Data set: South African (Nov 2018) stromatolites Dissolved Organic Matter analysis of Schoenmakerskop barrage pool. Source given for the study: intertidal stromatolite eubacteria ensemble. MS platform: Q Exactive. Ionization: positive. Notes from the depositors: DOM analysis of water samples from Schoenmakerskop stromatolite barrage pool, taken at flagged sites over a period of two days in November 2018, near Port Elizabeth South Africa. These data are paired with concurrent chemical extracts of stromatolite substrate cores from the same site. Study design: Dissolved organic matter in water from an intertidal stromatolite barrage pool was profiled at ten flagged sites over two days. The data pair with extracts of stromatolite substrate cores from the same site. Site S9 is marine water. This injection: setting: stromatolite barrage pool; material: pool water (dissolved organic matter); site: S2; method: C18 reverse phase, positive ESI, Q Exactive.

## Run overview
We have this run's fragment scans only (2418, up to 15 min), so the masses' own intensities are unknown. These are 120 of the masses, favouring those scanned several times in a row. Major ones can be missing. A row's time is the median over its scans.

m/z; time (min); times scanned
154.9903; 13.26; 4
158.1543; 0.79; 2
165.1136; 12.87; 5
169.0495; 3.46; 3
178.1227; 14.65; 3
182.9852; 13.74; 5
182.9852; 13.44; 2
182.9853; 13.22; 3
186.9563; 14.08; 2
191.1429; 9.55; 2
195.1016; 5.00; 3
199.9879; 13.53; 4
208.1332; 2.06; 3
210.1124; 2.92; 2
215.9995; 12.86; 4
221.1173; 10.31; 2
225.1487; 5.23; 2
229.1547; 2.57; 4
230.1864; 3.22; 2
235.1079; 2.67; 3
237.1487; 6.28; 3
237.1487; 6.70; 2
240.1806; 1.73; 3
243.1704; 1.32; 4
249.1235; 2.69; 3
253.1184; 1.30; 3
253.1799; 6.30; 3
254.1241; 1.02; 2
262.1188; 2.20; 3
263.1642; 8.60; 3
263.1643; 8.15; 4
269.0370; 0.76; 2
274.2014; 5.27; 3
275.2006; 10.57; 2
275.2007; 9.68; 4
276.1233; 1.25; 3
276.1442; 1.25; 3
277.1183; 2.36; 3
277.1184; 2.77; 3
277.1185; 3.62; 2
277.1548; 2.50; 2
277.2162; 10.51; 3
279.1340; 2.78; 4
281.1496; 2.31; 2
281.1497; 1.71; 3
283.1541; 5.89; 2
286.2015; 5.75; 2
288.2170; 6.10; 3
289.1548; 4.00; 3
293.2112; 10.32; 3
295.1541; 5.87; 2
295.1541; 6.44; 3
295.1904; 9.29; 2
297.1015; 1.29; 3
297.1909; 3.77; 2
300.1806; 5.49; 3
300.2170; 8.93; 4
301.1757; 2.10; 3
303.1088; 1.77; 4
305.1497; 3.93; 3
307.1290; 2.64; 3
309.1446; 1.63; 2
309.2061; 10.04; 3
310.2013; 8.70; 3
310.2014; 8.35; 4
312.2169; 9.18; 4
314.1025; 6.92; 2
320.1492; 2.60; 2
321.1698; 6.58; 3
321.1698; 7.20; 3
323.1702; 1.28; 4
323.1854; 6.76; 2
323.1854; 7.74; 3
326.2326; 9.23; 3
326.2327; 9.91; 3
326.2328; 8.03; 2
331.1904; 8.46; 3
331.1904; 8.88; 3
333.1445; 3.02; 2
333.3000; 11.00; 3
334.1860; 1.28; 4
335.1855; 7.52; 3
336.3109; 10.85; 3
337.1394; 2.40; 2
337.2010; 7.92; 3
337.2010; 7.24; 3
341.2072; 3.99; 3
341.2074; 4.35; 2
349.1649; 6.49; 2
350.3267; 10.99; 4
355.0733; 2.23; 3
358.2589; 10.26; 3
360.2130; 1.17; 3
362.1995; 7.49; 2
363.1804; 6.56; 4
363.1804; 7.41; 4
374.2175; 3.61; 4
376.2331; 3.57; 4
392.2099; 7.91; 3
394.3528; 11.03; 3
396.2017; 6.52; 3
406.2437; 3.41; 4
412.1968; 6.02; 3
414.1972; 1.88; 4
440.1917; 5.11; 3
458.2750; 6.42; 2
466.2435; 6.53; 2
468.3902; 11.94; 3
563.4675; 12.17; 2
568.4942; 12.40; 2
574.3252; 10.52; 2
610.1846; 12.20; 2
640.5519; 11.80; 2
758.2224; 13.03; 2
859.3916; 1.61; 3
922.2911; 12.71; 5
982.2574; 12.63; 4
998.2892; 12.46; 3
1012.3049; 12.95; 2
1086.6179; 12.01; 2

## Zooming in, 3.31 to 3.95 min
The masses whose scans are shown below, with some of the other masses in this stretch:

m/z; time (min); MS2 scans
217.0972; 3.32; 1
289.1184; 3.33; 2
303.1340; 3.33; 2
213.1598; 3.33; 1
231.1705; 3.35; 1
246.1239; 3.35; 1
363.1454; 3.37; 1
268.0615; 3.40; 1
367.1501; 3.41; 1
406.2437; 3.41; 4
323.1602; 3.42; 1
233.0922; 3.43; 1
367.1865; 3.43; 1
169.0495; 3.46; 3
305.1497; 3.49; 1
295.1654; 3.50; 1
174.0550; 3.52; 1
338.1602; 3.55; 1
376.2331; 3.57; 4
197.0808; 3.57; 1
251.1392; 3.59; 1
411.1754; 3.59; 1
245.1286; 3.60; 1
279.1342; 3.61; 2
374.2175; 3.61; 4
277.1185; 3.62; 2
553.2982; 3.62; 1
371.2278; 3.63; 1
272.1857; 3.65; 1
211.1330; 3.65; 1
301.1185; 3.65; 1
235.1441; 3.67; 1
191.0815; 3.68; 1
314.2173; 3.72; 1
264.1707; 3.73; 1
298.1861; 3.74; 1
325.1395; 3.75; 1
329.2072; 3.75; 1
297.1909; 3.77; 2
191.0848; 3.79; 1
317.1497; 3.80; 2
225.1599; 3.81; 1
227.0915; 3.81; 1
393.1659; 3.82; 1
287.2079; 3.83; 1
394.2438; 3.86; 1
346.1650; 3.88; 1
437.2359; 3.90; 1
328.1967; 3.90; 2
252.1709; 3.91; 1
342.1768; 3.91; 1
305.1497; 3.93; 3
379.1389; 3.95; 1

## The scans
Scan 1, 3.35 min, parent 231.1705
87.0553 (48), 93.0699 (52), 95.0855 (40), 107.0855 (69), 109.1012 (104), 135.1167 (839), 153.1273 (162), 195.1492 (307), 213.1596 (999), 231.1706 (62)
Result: Likely formula C11H22N2O3 ([M+H]+, ion C11H23N2O3+).
Fragment ions:
  231.1706 = precursor
  213.1596 = C11H21N2O2+ (H2O lost)
  195.1492 = C11H19N2O+ (2 H2O lost)
  153.1273 = C10H17O+ (CH6N2O2 lost)
  135.1167 = C10H15+
  109.1012 = C8H13+ (C3H10N2O3 lost)
  107.0855 = C8H11+
  93.0699 = C7H9+
  87.0553 = C3H7N2O+ (C8H16O2 lost)

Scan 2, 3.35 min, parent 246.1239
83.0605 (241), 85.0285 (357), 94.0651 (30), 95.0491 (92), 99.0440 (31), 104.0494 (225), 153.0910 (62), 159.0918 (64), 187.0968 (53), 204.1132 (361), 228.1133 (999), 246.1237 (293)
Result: C13H15N3O2, [M+H]+: 4-Acetamidoantipyrine or an isomer (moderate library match). CC(=O)Nc1c(C)n(C)n(-c2ccccc2)c1=O.
Fragment ions:
  246.1237 = precursor
  228.1133 = C13H14N3O+ (H2O lost)
  204.1132 = C11H14N3O+ (C2H2O lost)
  159.0918 = C10H11N2+ (C3H5NO2 lost)
  104.0494 = C7H6N+ (C6H10N2O2 lost)
  94.0651 = C6H8N+ (C7H8N2O2 lost)
  83.0605 = C4H7N2+ (C9H9NO2 lost)

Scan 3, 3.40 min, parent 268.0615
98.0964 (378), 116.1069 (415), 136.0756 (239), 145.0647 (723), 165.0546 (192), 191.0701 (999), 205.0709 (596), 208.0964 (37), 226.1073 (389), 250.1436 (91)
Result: Formula only (level 4): C10H12F3NO2S, [M+H]+.
Fragment ions:
  205.0709 = C9H10F3NO+•
  191.0701 = C9H13F2S+ (CFNO2 lost)
  165.0546 = C7H11F2S+ (C3H2FNO2 lost)
  145.0647 = C10H9O+
  136.0756 = C8H10NO+ (C2H3F3OS lost)
  98.0964 = C6H12N+ (C4HF3O2S lost)

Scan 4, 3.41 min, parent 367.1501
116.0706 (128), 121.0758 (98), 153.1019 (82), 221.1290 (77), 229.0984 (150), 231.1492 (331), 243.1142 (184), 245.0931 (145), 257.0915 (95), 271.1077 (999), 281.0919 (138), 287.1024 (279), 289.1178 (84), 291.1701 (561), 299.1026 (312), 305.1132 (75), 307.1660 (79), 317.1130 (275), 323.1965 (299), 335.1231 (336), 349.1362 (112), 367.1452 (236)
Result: Likely formula C17H22N2O7 ([M+H]+, ion C17H23N2O7+).
Fragment ions:
  335.1231 = C16H19N2O6+ (CH4O lost)
  317.1130 = C16H17N2O5+
  305.1132 = C15H17N2O5+ (C2H6O2 lost)
  299.1026 = C16H15N2O4+
  289.1178 = C15H17N2O4+ (C2H6O3 lost)
  287.1024 = C15H15N2O4+
  281.0919 = C16H13N2O3+
  271.1077 = C15H15N2O3+
  257.0915 = C14H13N2O3+
  231.1492 = C14H19N2O+ (C3H4O6 lost)
  221.1290 = C12H17N2O2+ (C5H6O5 lost)
  153.1019 = C8H13N2O+
  121.0758 = C7H9N2+
  116.0706 = C5H10NO2+

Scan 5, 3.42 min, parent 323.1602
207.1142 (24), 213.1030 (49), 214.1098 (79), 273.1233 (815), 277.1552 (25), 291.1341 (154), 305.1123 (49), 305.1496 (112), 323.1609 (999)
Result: Likely formula C16H22N2O5 ([M+H]+, ion C16H23N2O5+).
Structure candidates for C16H22N2O5 [M+H]+, most likely first:
  Terezine C, COC1=NC(OC)(C(C)C)C(=O)NC1(O)C(O)c1ccccc1, p=0.18
  other, p=0.82
Fragment ions:
  323.1609 = precursor
  305.1496 = C16H21N2O4+ (H2O lost)
  291.1341 = C15H19N2O4+ (CH4O lost)
  273.1233 = C15H17N2O3+
  213.1030 = C13H13N2O+

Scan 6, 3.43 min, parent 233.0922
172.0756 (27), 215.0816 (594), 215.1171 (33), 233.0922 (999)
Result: Likely formula C12H12N2O3 ([M+H]+, ion C12H13N2O3+).
Structure candidates for C12H12N2O3 [M+H]+, most likely first:
  nalidixic acid, CCn1cc(C(=O)O)c(=O)c2ccc(C)nc21, p=0.25
  COc1ccc2nc3n(c(=O)c2c1)CCC3O, p=0.07
  other, p=0.68
Fragment ions:
  233.0922 = precursor
  215.0816 = C12H11N2O2+ (H2O lost)
  172.0756 = C11H10NO+ (CH3NO2 lost)

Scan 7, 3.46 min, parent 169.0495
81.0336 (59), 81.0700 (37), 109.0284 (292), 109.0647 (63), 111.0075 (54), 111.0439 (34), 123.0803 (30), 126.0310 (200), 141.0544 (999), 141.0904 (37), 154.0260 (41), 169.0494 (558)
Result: Likely formula C8H8O4 ([M+H]+, ion C8H9O4+).
Fragment ions:
  169.0494 = precursor
  141.0544 = C7H9O3+ (CO lost)
  126.0310 = C6H6O3+•
  111.0075 = C5H3O3+ (C3H6O lost)
  109.0284 = C6H5O2+ (C2H4O2 lost)
  81.0336 = C5H5O+ (C3H4O3 lost)

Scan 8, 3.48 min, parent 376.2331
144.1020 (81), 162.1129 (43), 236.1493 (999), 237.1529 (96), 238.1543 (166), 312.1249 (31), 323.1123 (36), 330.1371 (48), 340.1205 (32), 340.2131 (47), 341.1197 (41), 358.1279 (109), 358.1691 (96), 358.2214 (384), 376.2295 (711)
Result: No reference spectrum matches. Tentative formulas, best first: C18H34NO7+, score 0.91. If right, neutral C18H33NO7, [M+H]+. Assuming C18H34NO7+: assigned ions: 358.2214 C18H32NO6+, 236.1493 C10H22NO5+, 162.1129 C7H16NO3+, 144.1020 C7H14NO2+. Precursor loses H2O to 358.2214.

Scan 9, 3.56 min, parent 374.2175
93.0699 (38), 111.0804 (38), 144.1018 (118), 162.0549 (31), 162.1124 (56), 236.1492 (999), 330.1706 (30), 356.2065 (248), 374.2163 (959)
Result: Best ion formula, uncertain: C18H32NO7+.
Fragment ions:
  374.2163 = precursor
  356.2065 = C18H30NO6+ (H2O lost)
  236.1492 = C10H22NO5+ (C8H10O2 lost)
  162.1124 = C7H16NO3+
  144.1018 = C7H14NO2+

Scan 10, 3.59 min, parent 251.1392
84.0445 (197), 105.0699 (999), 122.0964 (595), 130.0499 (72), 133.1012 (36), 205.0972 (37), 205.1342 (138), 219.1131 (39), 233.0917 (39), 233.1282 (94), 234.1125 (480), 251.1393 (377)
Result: Likely formula C13H18N2O3 ([M+H]+, ion C13H19N2O3+).
Structure candidates for C13H18N2O3 [M+H]+, most likely first:
  2-amino-5-oxo-5-(2-phenylethylamino)pentanoic acid, NC(CCC(=O)NCCc1ccccc1)C(=O)O (in silico), p=0.23
  other, p=0.77
Fragment ions:
  251.1393 = precursor
  234.1125 = C13H16NO3+ (NH3 lost)
  233.1282 = C13H17N2O2+ (H2O lost)
  205.1342 = C12H17N2O+ (CH2O2 lost)
  130.0499 = C5H8NO3+ (C8H11N lost)
  122.0964 = C8H12N+ (C5H7NO3 lost)
  105.0699 = C8H9+ (C5H10N2O3 lost)
  84.0445 = C4H6NO+ (C9H13NO2 lost)

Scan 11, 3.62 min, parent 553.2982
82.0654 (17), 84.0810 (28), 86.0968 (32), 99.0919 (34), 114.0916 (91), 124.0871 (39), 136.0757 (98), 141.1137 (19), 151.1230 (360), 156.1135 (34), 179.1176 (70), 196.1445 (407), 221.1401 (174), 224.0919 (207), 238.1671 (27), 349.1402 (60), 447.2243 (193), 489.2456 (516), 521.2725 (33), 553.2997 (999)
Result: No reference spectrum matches. Tentative formulas, best first: C25H41N6O8+, score 0.20. Low-mass fragments fit 156.1135 C7H14N3O+, 151.1230 C9H15N2+, 136.0757 C8H10NO+, 124.0871 C6H10N3+, 114.0916 C6H12NO+, 99.0919 C5H11N2+, 86.0968 C5H12N+, 84.0810 C5H10N+. Commonly read as 136.0757 (tyrosine immonium), though other structures fit.

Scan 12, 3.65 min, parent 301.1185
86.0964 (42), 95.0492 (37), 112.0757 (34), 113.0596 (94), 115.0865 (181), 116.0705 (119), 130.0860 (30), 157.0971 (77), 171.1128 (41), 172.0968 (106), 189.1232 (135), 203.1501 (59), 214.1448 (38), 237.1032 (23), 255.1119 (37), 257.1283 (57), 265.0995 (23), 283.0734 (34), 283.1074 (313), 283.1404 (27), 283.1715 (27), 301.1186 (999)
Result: Likely formula C16H16N2O4 ([M+H]+, ion C16H17N2O4+).
Structure candidates for C16H16N2O4 [M+H]+, most likely first:
  NPPB, O=C(O)c1cc([N+](=O)[O-])ccc1NCCCc1ccccc1, p=0.44
  O=C(O)CCc1ccnc(-c2cc(CCC(=O)O)ccn2)c1, p=0.07
  O=C(O)CC(=O)C=C1Nc2ccccc2C(=O)N2CCCC12, p=0.06
  O=C(O)CCc1ccc(-c2ccc(CCC(=O)O)cn2)nc1, p=0.05
  2-amino-5-[2-(4-amino-3-carboxyphenyl)ethyl]benzoic acid, Nc1ccc(CCc2ccc(N)c(C(=O)O)c2)cc1C(=O)O, p=0.03
  other, p=0.35
Fragment ions:
  301.1186 = precursor
  283.1074 = C16H15N2O3+ (H2O lost)
  257.1283 = C15H17N2O2+ (CO2 lost)
  255.1119 = C15H15N2O2+ (CH2O2 lost)
  130.0860 = C6H12NO2+ (C10H5NO2 lost)
  116.0705 = C5H10NO2+ (C11H7NO2 lost)
  115.0865 = C5H11N2O+ (C11H6O3 lost)
  113.0596 = C6H9O2+ (C10H8N2O2 lost)
  112.0757 = C6H10NO+ (C10H7NO3 lost)
  95.0492 = C6H7O+

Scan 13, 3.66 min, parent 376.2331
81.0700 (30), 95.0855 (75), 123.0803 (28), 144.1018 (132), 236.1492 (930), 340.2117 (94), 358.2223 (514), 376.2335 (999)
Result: Tentatively the lipid LDGTS 8:1;O (C18H33NO7, [M+H]+).
Fragment ions:
  376.2335 = precursor
  358.2223 = C18H32NO6+ (H2O lost)
  340.2117 = C18H30NO5+ (2 H2O lost)
  236.1492 = C10H22NO5+ (C8H12O2 lost)
  144.1018 = C7H14NO2+
  95.0855 = C7H11+

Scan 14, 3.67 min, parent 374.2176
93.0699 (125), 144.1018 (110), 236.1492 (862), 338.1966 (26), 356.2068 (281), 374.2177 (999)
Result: Tentatively the lipid LDGTS 8:2;O (C18H31NO7, [M+H]+).
Fragment ions:
  374.2177 = precursor
  356.2068 = C18H30NO6+ (H2O lost)
  236.1492 = C10H22NO5+ (C8H10O2 lost)
  144.1018 = C7H14NO2+
  93.0699 = C7H9+

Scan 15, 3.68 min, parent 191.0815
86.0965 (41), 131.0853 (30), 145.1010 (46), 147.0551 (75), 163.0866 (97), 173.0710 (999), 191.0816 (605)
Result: Likely formula C10H10N2O2 ([M+H]+, ion C10H11N2O2+).
Structure candidates for C10H10N2O2 [M+H]+, most likely first:
  2-[(1S)-1-hydroxyethyl]-1H-quinazolin-4-one, CC(O)c1nc(O)c2ccccc2n1, p=0.12
  O=c1[nH]c2cccc3c2n1CCC3O, p=0.06
  2-hydroxy-2,3-dihydro-1H-pyrazolo[1,2-a]indazol-5-one, O=c1c2ccccc2n2n1CC(O)C2, p=0.04
  other, p=0.78
Fragment ions:
  191.0816 = precursor
  173.0710 = C10H9N2O+ (H2O lost)
  163.0866 = C9H11N2O+ (CO lost)
  147.0551 = C8H7N2O+ (C2H4O lost)

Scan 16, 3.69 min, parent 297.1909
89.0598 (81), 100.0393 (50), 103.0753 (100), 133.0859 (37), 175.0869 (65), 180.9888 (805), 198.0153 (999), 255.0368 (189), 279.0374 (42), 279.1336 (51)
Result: Best ion formula, uncertain: C13H29O7+. Much of the strong signal is not assigned to this ion.

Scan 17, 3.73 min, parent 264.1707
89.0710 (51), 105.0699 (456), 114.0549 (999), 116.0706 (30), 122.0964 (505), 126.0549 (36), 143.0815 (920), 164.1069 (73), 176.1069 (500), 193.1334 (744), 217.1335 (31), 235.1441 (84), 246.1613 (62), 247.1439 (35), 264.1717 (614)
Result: Likely formula C14H21N3O2 ([M+H]+, ion C14H22N3O2+).
Fragment ions:
  264.1717 = precursor
  235.1441 = C13H19N2O2+ (CH3N lost)
  193.1334 = C11H17N2O+ (C3H5NO lost)
  176.1069 = C11H14NO+ (C3H8N2O lost)
  164.1069 = C10H14NO+ (C4H8N2O lost)
  143.0815 = C6H11N2O2+ (C8H11N lost)
  122.0964 = C8H12N+ (C6H10N2O2 lost)
  114.0549 = C5H8NO2+ (C9H14N2 lost)
  105.0699 = C8H9+ (C6H13N3O2 lost)
  89.0710 = C3H9N2O+ (C11H13NO lost)

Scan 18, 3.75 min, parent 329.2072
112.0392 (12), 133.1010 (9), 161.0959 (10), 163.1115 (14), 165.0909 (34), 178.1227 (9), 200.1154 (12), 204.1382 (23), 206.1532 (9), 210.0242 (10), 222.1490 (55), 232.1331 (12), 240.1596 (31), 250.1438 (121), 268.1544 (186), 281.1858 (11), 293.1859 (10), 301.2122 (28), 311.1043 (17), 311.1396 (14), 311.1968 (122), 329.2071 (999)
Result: Best ion formula, uncertain: C16H29N2O5+.
Fragment ions:
  329.2071 = precursor
  311.1968 = C16H27N2O4+ (H2O lost)
  301.2122 = C15H29N2O4+ (CO lost)
  293.1859 = C16H25N2O3+ (2 H2O lost)
  281.1858 = C15H25N2O3+ (CH4O2 lost)
  268.1544 = C14H22NO4+ (C2H7NO lost)
  250.1438 = C14H20NO3+
  240.1596 = C13H22NO3+ (C3H7NO2 lost)
  232.1331 = C14H18NO2+
  222.1490 = C13H20NO2+ (C3H9NO3 lost)
  206.1532 = C13H20NO+ (C3H9NO4 lost)
  204.1382 = C13H18NO+
  178.1227 = C11H16NO+ (C5H13NO4 lost)
  165.0909 = C10H13O2+ (C6H16N2O3 lost)
  163.1115 = C11H15O+ (C5H14N2O4 lost)
  161.0959 = C11H13O+
  133.1010 = C10H13+ (C6H16N2O5 lost)
  112.0392 = C5H6NO2+

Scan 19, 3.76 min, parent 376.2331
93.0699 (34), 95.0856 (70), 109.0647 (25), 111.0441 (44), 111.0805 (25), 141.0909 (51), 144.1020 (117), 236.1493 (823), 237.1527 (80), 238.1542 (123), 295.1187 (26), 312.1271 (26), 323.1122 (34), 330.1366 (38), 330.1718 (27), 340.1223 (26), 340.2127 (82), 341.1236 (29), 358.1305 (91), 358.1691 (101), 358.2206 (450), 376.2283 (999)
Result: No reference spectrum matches. Formula: undetermined. Low-mass fragments fit 144.1020 C7H14NO2+, 141.0909 C8H13O2+, 111.0441 C6H7O2+, 95.0856 C7H11+.

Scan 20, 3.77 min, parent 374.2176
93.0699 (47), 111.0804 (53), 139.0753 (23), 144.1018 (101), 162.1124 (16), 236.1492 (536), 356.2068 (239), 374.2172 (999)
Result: Tentatively the lipid LDGTS 8:2;O (C18H31NO7, [M+H]+).
Fragment ions:
  374.2172 = precursor
  356.2068 = C18H30NO6+ (H2O lost)
  236.1492 = C10H22NO5+ (C8H10O2 lost)
  144.1018 = C7H14NO2+
  139.0753 = C8H11O2+
  111.0804 = C7H11O+
  93.0699 = C7H9+

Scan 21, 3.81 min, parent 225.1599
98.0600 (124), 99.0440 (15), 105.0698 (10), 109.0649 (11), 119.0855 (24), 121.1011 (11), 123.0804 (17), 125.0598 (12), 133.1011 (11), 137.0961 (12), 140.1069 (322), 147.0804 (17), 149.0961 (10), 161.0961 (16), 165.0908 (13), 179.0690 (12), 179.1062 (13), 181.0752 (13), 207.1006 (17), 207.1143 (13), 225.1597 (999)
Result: Likely formula C12H20N2O2 ([M+H]+, ion C12H21N2O2+).
Structure candidates for C12H20N2O2 [M+H]+, most likely first:
  1-[4-(2-oxopyrrolidin-1-yl)butyl]pyrrolidin-2-one, O=C1CCCN1CCCCN1CCCC1=O, p=0.11
  N-[4-[[(E)-but-2-enoyl]amino]butyl]but-2-enamide, CC=CC(=O)NCCCCNC(=O)C=CC, p=0.06
  other, p=0.83
Fragment ions:
  225.1597 = precursor
  179.1062 = C11H15O2+ (CH6N2 lost)
  165.0908 = C10H13O2+ (C2H8N2 lost)
  161.0961 = C11H13O+
  147.0804 = C10H11O+
  140.1069 = C8H14NO+ (C4H7NO lost)
  123.0804 = C8H11O+ (C4H10N2O lost)
  119.0855 = C9H11+ (C3H10N2O2 lost)
  99.0440 = C5H7O2+ (C7H14N2 lost)
  98.0600 = C5H8NO+ (C7H13NO lost)

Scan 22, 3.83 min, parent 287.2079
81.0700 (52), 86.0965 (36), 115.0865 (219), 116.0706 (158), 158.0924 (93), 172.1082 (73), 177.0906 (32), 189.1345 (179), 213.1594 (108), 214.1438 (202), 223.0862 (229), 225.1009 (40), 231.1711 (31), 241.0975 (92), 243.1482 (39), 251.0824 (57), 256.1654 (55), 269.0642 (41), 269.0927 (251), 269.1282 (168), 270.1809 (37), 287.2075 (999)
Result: Likely formula C13H26N4O3 ([M+H]+, ion C13H27N4O3+).
Fragment ions:
  287.2075 = precursor
  270.1809 = C13H24N3O3+ (NH3 lost)
  256.1654 = C12H22N3O3+ (CH5N lost)
  231.1711 = C11H23N2O3+ (C2H4N2 lost)
  214.1438 = C11H20NO3+ (C2H7N3 lost)
  213.1594 = C11H21N2O2+ (C2H6N2O lost)
  189.1345 = C7H17N4O2+ (C6H10O lost)
  172.1082 = C7H14N3O2+ (C6H13NO lost)
  158.0924 = C6H12N3O2+ (C7H15NO lost)
  116.0706 = C5H10NO2+ (C8H17N3O lost)
  115.0865 = C5H11N2O+ (C8H16N2O2 lost)
  86.0965 = C5H12N+
  81.0700 = C6H9+

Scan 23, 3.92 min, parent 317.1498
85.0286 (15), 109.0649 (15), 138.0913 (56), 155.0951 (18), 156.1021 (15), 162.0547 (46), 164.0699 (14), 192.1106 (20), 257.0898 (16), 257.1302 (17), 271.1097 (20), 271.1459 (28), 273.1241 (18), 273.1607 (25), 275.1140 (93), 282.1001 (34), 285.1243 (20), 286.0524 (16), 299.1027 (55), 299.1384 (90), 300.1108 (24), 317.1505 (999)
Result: The ion is C17H21N2O4+.
Fragment ions:
  317.1505 = precursor
  299.1384 = C17H19N2O3+ (H2O lost)
  273.1241 = C15H17N2O3+ (C2H4O lost)
  164.0699 = C9H10NO2+ (C8H11NO2 lost)
  162.0547 = C9H8NO2+ (C8H13NO2 lost)
  156.1021 = C8H14NO2+ (C9H7NO2 lost)
  138.0913 = C8H12NO+ (C9H9NO3 lost)
  109.0649 = C7H9O+
  85.0286 = C4H5O2+

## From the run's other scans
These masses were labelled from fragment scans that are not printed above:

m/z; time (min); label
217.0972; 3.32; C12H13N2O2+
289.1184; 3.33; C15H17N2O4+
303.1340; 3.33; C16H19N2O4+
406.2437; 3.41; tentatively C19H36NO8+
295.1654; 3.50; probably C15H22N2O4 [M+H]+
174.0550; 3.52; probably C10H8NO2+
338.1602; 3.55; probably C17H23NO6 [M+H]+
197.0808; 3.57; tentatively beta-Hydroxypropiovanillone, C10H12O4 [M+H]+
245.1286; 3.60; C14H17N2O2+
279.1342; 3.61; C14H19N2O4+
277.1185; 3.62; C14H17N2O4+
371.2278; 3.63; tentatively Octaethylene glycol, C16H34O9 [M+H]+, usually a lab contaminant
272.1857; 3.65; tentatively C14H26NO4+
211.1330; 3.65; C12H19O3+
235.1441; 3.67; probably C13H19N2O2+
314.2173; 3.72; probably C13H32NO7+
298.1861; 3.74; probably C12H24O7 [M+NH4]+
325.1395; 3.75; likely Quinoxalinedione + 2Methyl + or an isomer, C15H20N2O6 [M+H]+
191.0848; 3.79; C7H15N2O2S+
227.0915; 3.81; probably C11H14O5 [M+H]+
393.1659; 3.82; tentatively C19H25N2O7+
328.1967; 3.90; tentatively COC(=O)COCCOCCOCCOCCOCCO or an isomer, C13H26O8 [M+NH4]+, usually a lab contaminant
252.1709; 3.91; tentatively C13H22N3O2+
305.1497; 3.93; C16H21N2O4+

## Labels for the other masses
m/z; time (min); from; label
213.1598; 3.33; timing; probably [M+H-H2O]+ of the molecule that gives 231.1705 (C11H22N2O3)
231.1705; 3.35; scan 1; probably C11H22N2O3 [M+H]+
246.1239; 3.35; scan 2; tentatively 4-Acetamidoantipyrine or an isomer, C13H15N3O2 [M+H]+
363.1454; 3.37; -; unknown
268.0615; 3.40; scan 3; probably C10H12F3NO2S [M+H]+
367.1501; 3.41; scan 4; probably C17H22N2O7 [M+H]+
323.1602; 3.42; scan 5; probably C16H22N2O5 [M+H]+
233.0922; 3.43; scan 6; probably C12H12N2O3 [M+H]+
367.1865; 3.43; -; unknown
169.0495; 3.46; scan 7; probably C8H8O4 [M+H]+
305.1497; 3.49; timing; probably [M+H-H2O]+ of the molecule that gives 323.1602 (C16H22N2O5)
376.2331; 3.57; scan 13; tentatively LDGTS 8:1;O, C18H33NO7 [M+H]+
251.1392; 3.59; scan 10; probably C13H18N2O3 [M+H]+
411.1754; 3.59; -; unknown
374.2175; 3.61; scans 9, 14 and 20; tentatively LDGTS 8:2;O, C18H31NO7 [M+H]+
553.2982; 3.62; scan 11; unknown
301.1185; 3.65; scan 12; probably C16H16N2O4 [M+H]+
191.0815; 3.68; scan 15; probably C10H10N2O2 [M+H]+
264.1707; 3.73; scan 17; probably C14H21N3O2 [M+H]+
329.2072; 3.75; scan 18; tentatively C16H29N2O5+
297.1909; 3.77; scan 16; tentatively C13H29O7+ (the spectrum may be mixed)
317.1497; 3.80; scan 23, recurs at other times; C17H21N2O4+ (perhaps background, or a peak's tail)
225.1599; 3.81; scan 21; probably C12H20N2O2 [M+H]+
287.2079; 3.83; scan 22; probably C13H26N4O3 [M+H]+
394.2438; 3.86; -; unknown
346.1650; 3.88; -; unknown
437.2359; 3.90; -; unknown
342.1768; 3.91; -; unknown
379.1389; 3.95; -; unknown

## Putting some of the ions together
- At 3.35 min, 2 masses probably come from one molecule, C11H22N2O3: 231.1705 [M+H]+ and 213.1598 [M+H-H2O]+.
- At 3.42 min, 2 masses probably come from one molecule, C16H22N2O5: 323.1602 [M+H]+ and 305.1497 [M+H-H2O]+.